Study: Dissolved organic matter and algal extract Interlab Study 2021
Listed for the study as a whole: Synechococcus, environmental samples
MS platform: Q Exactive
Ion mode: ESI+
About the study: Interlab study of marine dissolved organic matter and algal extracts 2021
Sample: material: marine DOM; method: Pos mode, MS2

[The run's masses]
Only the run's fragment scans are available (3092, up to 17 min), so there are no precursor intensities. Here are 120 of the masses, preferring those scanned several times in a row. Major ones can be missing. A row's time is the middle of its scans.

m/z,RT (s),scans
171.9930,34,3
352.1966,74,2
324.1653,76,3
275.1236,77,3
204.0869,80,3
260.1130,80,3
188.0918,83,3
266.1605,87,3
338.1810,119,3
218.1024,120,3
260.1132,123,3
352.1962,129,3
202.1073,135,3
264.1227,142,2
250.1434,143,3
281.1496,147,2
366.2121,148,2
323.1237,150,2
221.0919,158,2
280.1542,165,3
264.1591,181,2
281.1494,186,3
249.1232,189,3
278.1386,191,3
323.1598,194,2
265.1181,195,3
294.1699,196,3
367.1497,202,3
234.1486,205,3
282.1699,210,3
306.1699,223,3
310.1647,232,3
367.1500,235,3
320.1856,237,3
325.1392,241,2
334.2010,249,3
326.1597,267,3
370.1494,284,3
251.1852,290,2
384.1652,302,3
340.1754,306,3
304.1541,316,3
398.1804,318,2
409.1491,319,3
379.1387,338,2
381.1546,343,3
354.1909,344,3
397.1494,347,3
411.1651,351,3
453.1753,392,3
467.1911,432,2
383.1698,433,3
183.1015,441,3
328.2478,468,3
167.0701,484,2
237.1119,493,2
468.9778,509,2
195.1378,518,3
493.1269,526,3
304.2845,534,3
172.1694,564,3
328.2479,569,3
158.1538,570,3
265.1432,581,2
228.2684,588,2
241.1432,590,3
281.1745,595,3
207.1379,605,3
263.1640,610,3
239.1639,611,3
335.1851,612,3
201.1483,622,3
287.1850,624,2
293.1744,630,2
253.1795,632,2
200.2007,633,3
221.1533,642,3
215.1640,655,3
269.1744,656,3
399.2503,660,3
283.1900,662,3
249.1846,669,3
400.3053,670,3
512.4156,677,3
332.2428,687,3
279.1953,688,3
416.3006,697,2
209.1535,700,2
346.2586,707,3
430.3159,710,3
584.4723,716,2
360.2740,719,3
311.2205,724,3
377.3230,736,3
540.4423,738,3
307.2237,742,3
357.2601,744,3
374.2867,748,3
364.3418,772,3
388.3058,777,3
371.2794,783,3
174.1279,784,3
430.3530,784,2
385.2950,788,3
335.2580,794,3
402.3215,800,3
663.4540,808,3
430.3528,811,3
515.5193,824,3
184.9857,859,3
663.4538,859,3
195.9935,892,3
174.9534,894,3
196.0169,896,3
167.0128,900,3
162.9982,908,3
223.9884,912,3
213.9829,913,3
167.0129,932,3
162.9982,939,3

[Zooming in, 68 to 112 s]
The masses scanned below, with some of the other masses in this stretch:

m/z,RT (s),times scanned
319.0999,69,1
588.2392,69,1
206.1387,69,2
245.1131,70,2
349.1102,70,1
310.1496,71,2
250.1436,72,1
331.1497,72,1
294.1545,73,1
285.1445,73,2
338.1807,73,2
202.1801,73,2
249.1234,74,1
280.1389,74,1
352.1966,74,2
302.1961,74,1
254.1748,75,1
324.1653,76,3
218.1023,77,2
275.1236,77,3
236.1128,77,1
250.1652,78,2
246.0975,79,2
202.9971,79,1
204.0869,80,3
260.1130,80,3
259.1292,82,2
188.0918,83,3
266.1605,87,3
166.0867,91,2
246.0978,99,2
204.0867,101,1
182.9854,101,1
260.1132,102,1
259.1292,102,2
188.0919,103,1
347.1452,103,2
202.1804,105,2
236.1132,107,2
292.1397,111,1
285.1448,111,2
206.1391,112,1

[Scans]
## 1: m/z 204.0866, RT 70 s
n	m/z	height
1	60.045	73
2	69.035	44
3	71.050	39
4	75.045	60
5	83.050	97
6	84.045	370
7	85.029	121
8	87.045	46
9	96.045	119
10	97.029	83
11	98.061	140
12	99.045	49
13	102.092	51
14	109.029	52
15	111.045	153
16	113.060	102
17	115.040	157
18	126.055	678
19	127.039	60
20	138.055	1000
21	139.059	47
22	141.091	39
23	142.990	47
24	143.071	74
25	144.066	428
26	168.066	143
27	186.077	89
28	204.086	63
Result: Likely N-acetylglucosamine, CC(=O)NC1C(O)OC(CO)C(O)C1O or a close isomer (C8H15NO6, [M+H-H2O]+). Class: Organooxygen compounds.
Ranked candidates for C8H15NO6 [M+H-H2O]+: N-acetylglucosamine, CC(=O)NC1C(O)OC(CO)C(O)C1O: 0.44; N-Acetyl-D-Mannosamine, CC(=O)NC(C=O)C(O)C(O)C(O)CO: 0.05; other: 0.51
Peak assignments: 204.086 precursor; 186.077 C8H12NO4+ (H2O lost); 168.066 C8H10NO3+ (2 H2O lost); 144.066 C6H10NO3+ (C2H4O2 lost); 143.071 C7H11O3+ (CH3NO2 lost); 138.055 C7H8NO2+; 127.039 C6H7O3+ (C2H7NO2 lost); 126.055 C6H8NO2+ (C2H6O3 lost); 115.040 C5H7O3+ (C3H7NO2 lost); 113.060 C6H9O2+ (C2H5NO3 lost); 111.045 C6H7O2+ (C2H7NO3 lost); 109.029 C6H5O2+; 102.092 C5H12NO+; 99.045 C5H7O2+; 98.061 C5H8NO+; 97.029 C5H5O2+; 96.045 C5H6NO+; 87.045 C4H7O2+; 85.029 C4H5O2+; 84.045 C4H6NO+; 83.050 C5H7O+; 75.045 C3H7O2+; 69.035 C4H5O+; 60.045 C2H6NO+

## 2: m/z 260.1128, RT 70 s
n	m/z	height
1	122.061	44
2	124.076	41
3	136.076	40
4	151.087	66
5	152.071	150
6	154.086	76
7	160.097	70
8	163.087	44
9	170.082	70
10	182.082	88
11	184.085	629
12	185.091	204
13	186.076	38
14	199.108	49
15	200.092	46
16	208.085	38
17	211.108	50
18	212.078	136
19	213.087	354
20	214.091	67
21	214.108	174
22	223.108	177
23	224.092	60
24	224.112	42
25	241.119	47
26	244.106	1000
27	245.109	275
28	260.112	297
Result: Composition C11H18NO6+; not identified further. A better scan would help confirm this.

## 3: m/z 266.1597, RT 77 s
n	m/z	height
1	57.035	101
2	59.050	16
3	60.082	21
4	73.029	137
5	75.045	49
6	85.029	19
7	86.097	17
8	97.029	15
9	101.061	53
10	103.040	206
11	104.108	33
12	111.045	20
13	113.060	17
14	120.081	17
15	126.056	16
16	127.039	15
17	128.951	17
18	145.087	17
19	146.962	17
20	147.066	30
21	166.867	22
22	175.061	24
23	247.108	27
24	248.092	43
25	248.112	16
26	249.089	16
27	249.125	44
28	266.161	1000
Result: Best ion formula, uncertain: C11H24NO6+. This spectrum alone may not be enough to confirm it.
Ranked candidates for C11H24NO6 [M]+: C[N+](C)(C)CCOC1OC(CO)C(O)C(O)C1O: 0.30; C[N+](C)(C)CCOCC1OC(O)C(O)C(O)C1O: 0.03; other: 0.67
Peak assignments: 266.161 precursor; 147.066 C6H11O4+; 127.039 C6H7O3+; 126.056 C6H8NO2+; 120.081 C8H10N+; 113.060 C6H9O2+; 111.045 C6H7O2+; 104.108 C5H14NO+; 103.040 C4H7O3+; 101.061 C5H9O2+; 97.029 C5H5O2+; 86.097 C5H12N+; 85.029 C4H5O2+; 75.045 C3H7O2+; 73.029 C3H5O2+; 60.082 C3H10N+; 59.050 C3H7O+; 57.035 C3H5O+

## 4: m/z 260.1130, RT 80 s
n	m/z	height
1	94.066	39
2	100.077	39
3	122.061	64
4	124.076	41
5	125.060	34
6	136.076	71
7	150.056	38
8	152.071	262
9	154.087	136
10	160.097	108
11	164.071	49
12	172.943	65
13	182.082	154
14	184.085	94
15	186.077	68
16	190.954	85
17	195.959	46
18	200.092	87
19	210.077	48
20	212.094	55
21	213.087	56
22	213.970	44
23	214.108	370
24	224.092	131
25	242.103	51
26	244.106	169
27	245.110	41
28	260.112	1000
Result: Precursor loses H2O to 242.103, 2 H2O to 224.092, CH2O2 to 214.108, C2H4O2 to 200.092. Fragments with one fitting formula: 160.097 C7H14NO3+, 154.087 C8H12NO2+, 152.071 C8H10NO2+, 136.076 C8H10NO+, 125.060 C7H9O2+, 124.076 C7H10NO+, 122.061 C7H8NO+, 100.077 C5H10NO+, 94.066 C6H8N+.

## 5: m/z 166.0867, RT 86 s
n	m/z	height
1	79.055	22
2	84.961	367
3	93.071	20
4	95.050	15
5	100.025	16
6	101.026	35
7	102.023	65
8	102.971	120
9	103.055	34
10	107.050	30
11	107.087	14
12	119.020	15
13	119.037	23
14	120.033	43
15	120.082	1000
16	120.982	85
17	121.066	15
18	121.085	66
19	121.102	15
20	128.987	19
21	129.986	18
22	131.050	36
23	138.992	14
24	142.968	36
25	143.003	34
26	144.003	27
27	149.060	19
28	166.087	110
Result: Likely Phenylalanine, NC(Cc1ccccc1)C(=O)O (C9H11NO2, [M+H]+).
Ranked candidates for C9H11NO2 [M+H]+: Phenylalanine, NC(Cc1ccccc1)C(=O)O: 0.81; other: 0.19
Peak assignments: 166.087 precursor; 120.082 C8H10N+ phenylalanine immonium

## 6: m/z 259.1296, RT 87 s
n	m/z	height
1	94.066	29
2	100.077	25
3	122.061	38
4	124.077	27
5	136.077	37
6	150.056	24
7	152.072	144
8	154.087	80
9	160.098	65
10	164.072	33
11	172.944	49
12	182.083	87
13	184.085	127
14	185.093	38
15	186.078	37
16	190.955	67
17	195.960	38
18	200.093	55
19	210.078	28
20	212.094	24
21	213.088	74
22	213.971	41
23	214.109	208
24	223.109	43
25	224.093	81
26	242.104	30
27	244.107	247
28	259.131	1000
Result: Best ion formula, uncertain: C11H19N2O5+.
Peak assignments: 259.131 precursor; 244.107 C10H16N2O5+•; 242.104 C11H16NO5+ (NH3 lost); 224.093 C11H14NO4+ (H2O + NH3 lost); 223.109 C11H15N2O3+ (2 H2O lost); 214.109 C10H16NO4+ (CH3NO lost); 213.088 C9H13N2O4+ (C2H6O lost); 210.078 C10H12NO4+; 200.093 C9H14NO4+ (C2H5NO lost); 186.078 C8H12NO4+ (C3H7NO lost); 185.093 C8H13N2O3+ (C3H6O2 lost); 184.085 C8H12N2O3+•; 182.083 C9H12NO3+ (C2H7NO2 lost); 164.072 C9H10NO2+; 160.098 C7H14NO3+ (C4H5NO2 lost); 154.087 C8H12NO2+; 152.072 C8H10NO2+; 150.056 C8H8NO2+; 136.077 C8H10NO+; 124.077 C7H10NO+; 122.061 C7H8NO+; 100.077 C5H10NO+; 94.066 C6H8N+

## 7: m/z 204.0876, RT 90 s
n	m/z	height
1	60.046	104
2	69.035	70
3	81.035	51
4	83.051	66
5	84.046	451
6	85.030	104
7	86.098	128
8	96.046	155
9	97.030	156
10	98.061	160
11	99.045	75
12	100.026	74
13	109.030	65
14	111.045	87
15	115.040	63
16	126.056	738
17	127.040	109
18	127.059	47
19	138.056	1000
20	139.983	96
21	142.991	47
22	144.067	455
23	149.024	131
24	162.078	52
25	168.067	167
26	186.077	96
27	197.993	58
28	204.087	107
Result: Likely N-acetylglucosamine, CC(=O)NC1C(O)OC(CO)C(O)C1O or a close isomer (C8H15NO6, [M+H-H2O]+).
Ranked candidates for C8H15NO6 [M+H-H2O]+: N-acetylglucosamine, CC(=O)NC1C(O)OC(CO)C(O)C1O: 0.44; N-Acetyl-D-Mannosamine, CC(=O)NC(C=O)C(O)C(O)C(O)CO: 0.05; other: 0.51
Peak assignments: 204.087 precursor; 186.077 C8H12NO4+ (H2O lost); 168.067 C8H10NO3+ (2 H2O lost); 162.078 C6H12NO4+ (C2H2O lost); 144.067 C6H10NO3+ (C2H4O2 lost); 138.056 C7H8NO2+; 127.040 C6H7O3+ (C2H7NO2 lost); 126.056 C6H8NO2+ (C2H6O3 lost); 115.040 C5H7O3+ (C3H7NO2 lost); 111.045 C6H7O2+ (C2H7NO3 lost); 109.030 C6H5O2+; 99.045 C5H7O2+; 98.061 C5H8NO+; 97.030 C5H5O2+; 96.046 C5H6NO+; 86.098 C5H12N+; 85.030 C4H5O2+; 84.046 C4H6NO+; 81.035 C5H5O+

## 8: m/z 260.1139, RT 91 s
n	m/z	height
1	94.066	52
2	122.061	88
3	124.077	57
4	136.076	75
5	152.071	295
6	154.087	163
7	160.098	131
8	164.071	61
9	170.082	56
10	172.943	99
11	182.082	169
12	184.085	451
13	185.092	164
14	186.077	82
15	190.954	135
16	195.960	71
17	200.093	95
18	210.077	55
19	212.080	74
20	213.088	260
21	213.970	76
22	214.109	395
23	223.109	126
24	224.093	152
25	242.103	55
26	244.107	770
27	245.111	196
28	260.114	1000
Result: Precursor loses CH2O2 to 214.109, C2H4O2 to 200.093. Fragments with one fitting formula: 170.082 C8H12NO3+, 160.098 C7H14NO3+, 154.087 C8H12NO2+, 152.071 C8H10NO2+, 136.076 C8H10NO+, 124.077 C7H10NO+, 122.061 C7H8NO+, 94.066 C6H8N+.

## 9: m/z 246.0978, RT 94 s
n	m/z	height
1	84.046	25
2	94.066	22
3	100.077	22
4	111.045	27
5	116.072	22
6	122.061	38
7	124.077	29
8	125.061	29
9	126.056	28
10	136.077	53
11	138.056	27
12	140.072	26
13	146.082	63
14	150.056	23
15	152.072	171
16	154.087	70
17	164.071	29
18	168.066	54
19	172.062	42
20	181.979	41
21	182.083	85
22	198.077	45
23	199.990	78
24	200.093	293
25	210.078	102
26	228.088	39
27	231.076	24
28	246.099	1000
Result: [M+H]+ of C10H15NO6; best candidate, uncertain: Mycosporine glycine, COC1=C(NCC(=O)O)CC(O)(CO)CC1=O. Class: Carboxylic acids and derivatives.
Ranked candidates for C10H15NO6 [M+H]+: Mycosporine glycine, COC1=C(NCC(=O)O)CC(O)(CO)CC1=O: 0.52; other: 0.48
Peak assignments: 246.099 precursor; 228.088 C10H14NO5+ (H2O lost); 210.078 C10H12NO4+ (2 H2O lost); 200.093 C9H14NO4+ (CH2O2 lost); 198.077 C9H12NO4+ (CH4O2 lost); 182.083 C9H12NO3+ (CH2O2 + H2O lost); 172.062 C7H10NO4+ (C3H6O2 lost); 168.066 C8H10NO3+ (C2H6O3 lost); 164.071 C9H10NO2+; 154.087 C8H12NO2+ (C2H4O4 lost); 152.072 C8H10NO2+ (C2H6O4 lost); 150.056 C8H8NO2+; 146.082 C6H12NO3+; 140.072 C7H10NO2+; 138.056 C7H8NO2+; 136.077 C8H10NO+; 126.056 C6H8NO2+; 125.061 C7H9O2+; 124.077 C7H10NO+; 122.061 C7H8NO+; 116.072 C5H10NO2+; 111.045 C6H7O2+; 100.077 C5H10NO+; 94.066 C6H8N+; 84.046 C4H6NO+

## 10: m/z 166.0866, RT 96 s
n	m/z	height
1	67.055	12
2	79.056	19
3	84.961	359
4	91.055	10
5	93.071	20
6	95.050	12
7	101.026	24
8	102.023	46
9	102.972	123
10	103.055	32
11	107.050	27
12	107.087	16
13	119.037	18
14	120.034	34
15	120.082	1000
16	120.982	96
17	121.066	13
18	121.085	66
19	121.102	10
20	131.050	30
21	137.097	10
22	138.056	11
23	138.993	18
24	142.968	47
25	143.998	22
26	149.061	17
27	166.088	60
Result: Composition C9H12NO2+; not identified further. Possibly formed in the source.
Peak assignments: 166.088 precursor; 120.082 C8H10N+ (CH2O2 lost)

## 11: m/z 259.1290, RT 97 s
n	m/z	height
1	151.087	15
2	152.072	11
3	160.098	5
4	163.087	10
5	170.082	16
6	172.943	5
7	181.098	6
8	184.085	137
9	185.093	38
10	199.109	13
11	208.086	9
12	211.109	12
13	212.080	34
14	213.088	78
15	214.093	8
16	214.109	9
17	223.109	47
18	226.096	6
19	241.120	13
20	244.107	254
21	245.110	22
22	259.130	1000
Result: C11H19N2O5+; most likely C11H18N2O5 as [M+H]+. No structure assigned.
Ranked candidates for C11H18N2O5 [M+H]+: aplysiapalythine C, CN=C1CC(O)(CO)CC(NCC(=O)O)=C1OC: 0.29; COC1=C(NC=C(O)CO)CC(O)(CO)CC1=N (in silico): 0.06; other: 0.65
Peak assignments: 259.130 precursor; 244.107 C10H16N2O5+•; 241.120 C11H17N2O4+ (H2O lost); 223.109 C11H15N2O3+ (2 H2O lost); 213.088 C9H13N2O4+ (C2H6O lost); 212.080 C9H12N2O4+•; 211.109 C10H15N2O3+ (CH4O2 lost); 199.109 C9H15N2O3+ (C2H4O2 lost); 185.093 C8H13N2O3+ (C3H6O2 lost); 184.085 C8H12N2O3+•; 170.082 C8H12NO3+ (C3H7NO2 lost); 152.072 C8H10NO2+; 151.087 C8H11N2O+

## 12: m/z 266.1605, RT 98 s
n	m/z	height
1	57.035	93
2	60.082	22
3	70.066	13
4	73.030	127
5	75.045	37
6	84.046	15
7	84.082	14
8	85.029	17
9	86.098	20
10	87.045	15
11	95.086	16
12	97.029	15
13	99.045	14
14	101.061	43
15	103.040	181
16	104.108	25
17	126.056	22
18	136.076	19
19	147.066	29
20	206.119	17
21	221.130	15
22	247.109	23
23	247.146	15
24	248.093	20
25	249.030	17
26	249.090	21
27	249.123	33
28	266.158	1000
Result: Precursor loses C6H10O5 to 104.108, C6H12O6 to 86.098. Fragments with one fitting formula: 104.108 C5H14NO+, 103.040 C4H7O3+, 101.061 C5H9O2+, 87.045 C4H7O2+, 84.082 C5H10N+.

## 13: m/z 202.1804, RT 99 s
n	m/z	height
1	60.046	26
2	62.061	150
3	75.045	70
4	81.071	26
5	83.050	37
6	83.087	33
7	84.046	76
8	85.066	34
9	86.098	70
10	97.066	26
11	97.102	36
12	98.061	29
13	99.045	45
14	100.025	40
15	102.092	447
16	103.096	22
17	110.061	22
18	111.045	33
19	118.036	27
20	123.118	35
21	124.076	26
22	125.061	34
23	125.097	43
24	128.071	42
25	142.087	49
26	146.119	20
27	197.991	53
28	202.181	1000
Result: C11H24NO2+; most likely C11H23NO2 as [M+H]+. No structure assigned.
Ranked candidates for C11H23NO2 [M+H]+: 4-Hydroxy-1-(2-hydroxyethyl)-2,2,6,6-tetramethylpiperidine, CC1(C)CC(O)CC(C)(C)N1CCO: 0.21; other: 0.79
Peak assignments: 202.181 precursor; 146.119 C7H16NO2+ (C4H8 lost); 125.097 C8H13O+; 123.118 C9H15+; 102.092 C5H12NO+; 99.045 C5H7O2+; 98.061 C5H8NO+; 97.102 C7H13+; 97.066 C6H9O+; 86.098 C5H12N+; 85.066 C5H9O+; 84.046 C4H6NO+; 83.087 C6H11+; 83.050 C5H7O+; 81.071 C6H9+; 75.045 C3H7O2+; 62.061 C2H8NO+; 60.046 C2H6NO+

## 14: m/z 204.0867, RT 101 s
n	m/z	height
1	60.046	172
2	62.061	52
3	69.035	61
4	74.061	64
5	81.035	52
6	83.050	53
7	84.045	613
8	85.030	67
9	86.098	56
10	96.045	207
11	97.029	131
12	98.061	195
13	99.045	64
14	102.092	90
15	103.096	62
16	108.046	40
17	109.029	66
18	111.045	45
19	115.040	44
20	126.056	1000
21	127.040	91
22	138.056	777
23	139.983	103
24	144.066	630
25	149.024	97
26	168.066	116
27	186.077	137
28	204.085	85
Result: Composition C8H14NO5+; not identified further. Class: Organooxygen compounds. Possibly formed in the source.
Peak assignments: 186.077 C8H12NO4+ (H2O lost); 168.066 C8H10NO3+ (2 H2O lost); 144.066 C6H10NO3+ (C2H4O2 lost); 138.056 C7H8NO2+; 127.040 C6H7O3+ (C2H7NO2 lost); 126.056 C6H8NO2+ (C2H6O3 lost); 115.040 C5H7O3+ (C3H7NO2 lost); 111.045 C6H7O2+ (C2H7NO3 lost); 109.029 C6H5O2+; 108.046 C6H6NO+; 102.092 C5H12NO+; 99.045 C5H7O2+; 98.061 C5H8NO+; 97.029 C5H5O2+; 96.045 C5H6NO+; 86.098 C5H12N+; 85.030 C4H5O2+; 84.045 C4H6NO+; 83.050 C5H7O+; 81.035 C5H5O+; 74.061 C3H8NO+; 69.035 C4H5O+; 62.061 C2H8NO+; 60.046 C2H6NO+

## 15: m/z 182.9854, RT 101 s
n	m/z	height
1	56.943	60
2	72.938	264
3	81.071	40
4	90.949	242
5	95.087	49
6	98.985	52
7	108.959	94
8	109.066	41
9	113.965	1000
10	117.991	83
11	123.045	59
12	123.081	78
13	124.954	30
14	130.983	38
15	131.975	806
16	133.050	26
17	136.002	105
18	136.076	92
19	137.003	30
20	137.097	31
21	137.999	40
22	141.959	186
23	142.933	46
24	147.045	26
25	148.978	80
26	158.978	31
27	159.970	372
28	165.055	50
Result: Likely inorganic or metal-containing ion.

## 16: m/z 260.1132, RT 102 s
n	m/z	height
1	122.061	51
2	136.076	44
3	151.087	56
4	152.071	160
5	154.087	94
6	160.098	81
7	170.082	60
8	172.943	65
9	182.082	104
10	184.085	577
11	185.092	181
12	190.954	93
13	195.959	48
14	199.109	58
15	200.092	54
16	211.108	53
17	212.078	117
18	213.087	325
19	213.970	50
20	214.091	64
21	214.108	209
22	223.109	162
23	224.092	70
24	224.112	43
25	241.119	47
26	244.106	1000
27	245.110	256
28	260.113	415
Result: Composition C11H18NO6+; not identified further. A better scan would help confirm this.

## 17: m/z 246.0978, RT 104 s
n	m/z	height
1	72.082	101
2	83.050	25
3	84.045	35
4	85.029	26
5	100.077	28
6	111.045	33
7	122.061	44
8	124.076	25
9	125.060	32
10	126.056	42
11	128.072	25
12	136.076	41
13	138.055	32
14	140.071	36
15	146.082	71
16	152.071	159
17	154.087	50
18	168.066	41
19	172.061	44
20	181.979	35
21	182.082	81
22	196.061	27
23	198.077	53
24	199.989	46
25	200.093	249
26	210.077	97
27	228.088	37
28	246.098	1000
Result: C10H16NO6+; most likely C10H15NO6 as [M+H]+. No structure assigned.
Ranked candidates for C10H15NO6 [M+H]+: Mycosporine glycine, COC1=C(NCC(=O)O)CC(O)(CO)CC1=O: 0.27; O=C(O)CCC(C(=O)O)N1CCCC1C(=O)O: 0.03; other: 0.70
Peak assignments: 246.098 precursor; 228.088 C10H14NO5+ (H2O lost); 210.077 C10H12NO4+ (2 H2O lost); 200.093 C9H14NO4+ (CH2O2 lost); 198.077 C9H12NO4+ (CH4O2 lost); 196.061 C9H10NO4+; 182.082 C9H12NO3+ (CH2O2 + H2O lost); 172.061 C7H10NO4+ (C3H6O2 lost); 168.066 C8H10NO3+ (C2H6O3 lost); 154.087 C8H12NO2+ (C2H4O4 lost); 152.071 C8H10NO2+ (C2H6O4 lost); 146.082 C6H12NO3+; 140.071 C7H10NO2+; 138.055 C7H8NO2+; 136.076 C8H10NO+; 128.072 C6H10NO2+; 126.056 C6H8NO2+; 125.060 C7H9O2+; 124.076 C7H10NO+; 122.061 C7H8NO+; 111.045 C6H7O2+; 100.077 C5H10NO+; 85.029 C4H5O2+; 84.045 C4H6NO+; 83.050 C5H7O+; 72.082 C4H10N+

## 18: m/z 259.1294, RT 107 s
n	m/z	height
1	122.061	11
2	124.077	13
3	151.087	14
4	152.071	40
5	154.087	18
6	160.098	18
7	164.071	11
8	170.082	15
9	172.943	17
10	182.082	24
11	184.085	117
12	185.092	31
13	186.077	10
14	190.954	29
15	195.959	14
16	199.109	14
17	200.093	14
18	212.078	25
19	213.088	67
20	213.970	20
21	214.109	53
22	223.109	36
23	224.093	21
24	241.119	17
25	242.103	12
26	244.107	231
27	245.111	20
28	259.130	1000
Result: Best ion formula, uncertain: C11H19N2O5+.
Peak assignments: 259.130 precursor; 244.107 C10H16N2O5+•; 242.103 C11H16NO5+ (NH3 lost); 241.119 C11H17N2O4+ (H2O lost); 224.093 C11H14NO4+ (H2O + NH3 lost); 223.109 C11H15N2O3+ (2 H2O lost); 214.109 C10H16NO4+ (CH3NO lost); 213.088 C9H13N2O4+ (C2H6O lost); 200.093 C9H14NO4+ (C2H5NO lost); 199.109 C9H15N2O3+ (C2H4O2 lost); 186.077 C8H12NO4+ (C3H7NO lost); 185.092 C8H13N2O3+ (C3H6O2 lost); 184.085 C8H12N2O3+•; 182.082 C9H12NO3+ (C2H7NO2 lost); 170.082 C8H12NO3+ (C3H7NO2 lost); 164.071 C9H10NO2+; 160.098 C7H14NO3+ (C4H5NO2 lost); 154.087 C8H12NO2+; 152.071 C8H10NO2+; 151.087 C8H11N2O+; 124.077 C7H10NO+; 122.061 C7H8NO+

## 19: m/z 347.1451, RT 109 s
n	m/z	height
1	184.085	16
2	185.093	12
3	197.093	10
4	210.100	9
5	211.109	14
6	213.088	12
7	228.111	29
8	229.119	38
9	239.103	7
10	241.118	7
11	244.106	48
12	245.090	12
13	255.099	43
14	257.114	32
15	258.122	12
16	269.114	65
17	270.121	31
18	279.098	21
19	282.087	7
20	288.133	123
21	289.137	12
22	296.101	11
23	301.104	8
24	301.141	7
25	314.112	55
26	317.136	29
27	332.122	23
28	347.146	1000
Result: C14H23N2O8+; most likely C14H22N2O8 as [M+H]+. No structure assigned. Class: Carboxylic acids and derivatives.
Ranked candidates for C14H22N2O8 [M+H]+: Porphyra-334, COC1=C(NC(C(=O)O)C(C)O)CC(O)(CO)CC1=NCC(=O)O: 0.12; other: 0.88
Peak assignments: 347.146 precursor; 332.122 C13H20N2O8+•; 317.136 C13H21N2O7+ (CH2O lost); 314.112 C13H18N2O7+•; 301.141 C13H21N2O6+ (CH2O2 lost); 301.104 C12H17N2O7+ (C2H6O lost); 288.133 C12H20N2O6+•; 279.098 C13H15N2O5+; 270.121 C12H18N2O5+•; 269.114 C12H17N2O5+ (C2H6O3 lost); 258.122 C11H18N2O5+•; 257.114 C11H17N2O5+ (C3H6O3 lost); 255.099 C11H15N2O5+ (C3H8O3 lost); 245.090 C10H15NO6+•; 244.106 C10H16N2O5+•; 241.118 C11H17N2O4+; 239.103 C11H15N2O4+; 229.119 C10H17N2O4+; 228.111 C10H16N2O4+•; 213.088 C9H13N2O4+; 211.109 C10H15N2O3+; 197.093 C9H13N2O3+; 185.093 C8H13N2O3+; 184.085 C8H12N2O3+•

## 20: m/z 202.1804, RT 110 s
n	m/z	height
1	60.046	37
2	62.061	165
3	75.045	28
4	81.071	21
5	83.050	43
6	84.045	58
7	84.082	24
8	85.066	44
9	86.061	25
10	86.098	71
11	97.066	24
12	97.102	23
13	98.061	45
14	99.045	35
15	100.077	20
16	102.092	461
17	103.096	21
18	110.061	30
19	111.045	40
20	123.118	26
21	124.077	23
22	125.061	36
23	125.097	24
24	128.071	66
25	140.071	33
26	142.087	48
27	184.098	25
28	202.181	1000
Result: C11H24NO2+; most likely C11H23NO2 as [M+H]+. No structure assigned.
Ranked candidates for C11H23NO2 [M+H]+: 4-Hydroxy-1-(2-hydroxyethyl)-2,2,6,6-tetramethylpiperidine, CC1(C)CC(O)CC(C)(C)N1CCO: 0.19; other: 0.81
Peak assignments: 202.181 precursor; 125.097 C8H13O+; 123.118 C9H15+; 102.092 C5H12NO+; 100.077 C5H10NO+; 99.045 C5H7O2+; 98.061 C5H8NO+; 97.102 C7H13+; 97.066 C6H9O+; 86.098 C5H12N+; 86.061 C4H8NO+; 85.066 C5H9O+; 84.082 C5H10N+; 84.045 C4H6NO+; 83.050 C5H7O+; 81.071 C6H9+; 75.045 C3H7O2+; 62.061 C2H8NO+; 60.046 C2H6NO+

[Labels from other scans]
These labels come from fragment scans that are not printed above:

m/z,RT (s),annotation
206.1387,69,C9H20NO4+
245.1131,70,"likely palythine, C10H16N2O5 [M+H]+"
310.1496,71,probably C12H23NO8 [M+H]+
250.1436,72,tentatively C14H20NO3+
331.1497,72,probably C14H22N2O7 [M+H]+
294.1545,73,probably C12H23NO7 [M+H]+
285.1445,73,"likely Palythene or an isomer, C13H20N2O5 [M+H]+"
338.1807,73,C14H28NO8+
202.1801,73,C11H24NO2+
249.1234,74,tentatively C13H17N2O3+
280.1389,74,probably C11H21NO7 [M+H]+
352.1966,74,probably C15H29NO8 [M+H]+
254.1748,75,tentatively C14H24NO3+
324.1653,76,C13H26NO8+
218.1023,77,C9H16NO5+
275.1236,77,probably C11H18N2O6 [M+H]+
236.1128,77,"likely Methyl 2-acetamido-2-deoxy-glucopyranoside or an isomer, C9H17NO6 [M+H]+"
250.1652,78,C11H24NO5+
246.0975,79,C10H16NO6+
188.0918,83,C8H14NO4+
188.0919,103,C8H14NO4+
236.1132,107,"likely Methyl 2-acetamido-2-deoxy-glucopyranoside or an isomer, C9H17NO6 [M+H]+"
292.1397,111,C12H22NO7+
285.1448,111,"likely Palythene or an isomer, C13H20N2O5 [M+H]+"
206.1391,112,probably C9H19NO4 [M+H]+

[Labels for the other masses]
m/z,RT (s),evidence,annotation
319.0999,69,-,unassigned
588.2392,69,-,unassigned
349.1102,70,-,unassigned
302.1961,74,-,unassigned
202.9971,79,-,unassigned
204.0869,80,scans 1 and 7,"likely N-acetylglucosamine or an isomer, C8H15NO6 [M+H-H2O]+"
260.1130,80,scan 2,probably C11H18NO6+
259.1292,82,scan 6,tentatively C11H19N2O5+
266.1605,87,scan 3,tentatively C11H24NO6+
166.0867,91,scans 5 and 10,"likely Phenylalanine, C9H11NO2 [M+H]+"
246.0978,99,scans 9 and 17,"tentatively Mycosporine glycine, C10H15NO6 [M+H]+"
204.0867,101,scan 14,C8H14NO5+
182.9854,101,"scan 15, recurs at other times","probably an inorganic or metal-containing ion (perhaps background, or a peak's tail)"
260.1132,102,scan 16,probably C11H18NO6+
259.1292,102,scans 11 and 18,probably C11H18N2O5 [M+H]+
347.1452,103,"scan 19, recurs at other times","probably C14H22N2O8 [M+H]+ (perhaps background, or a peak's tail)"
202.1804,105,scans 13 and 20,probably C11H23NO2 [M+H]+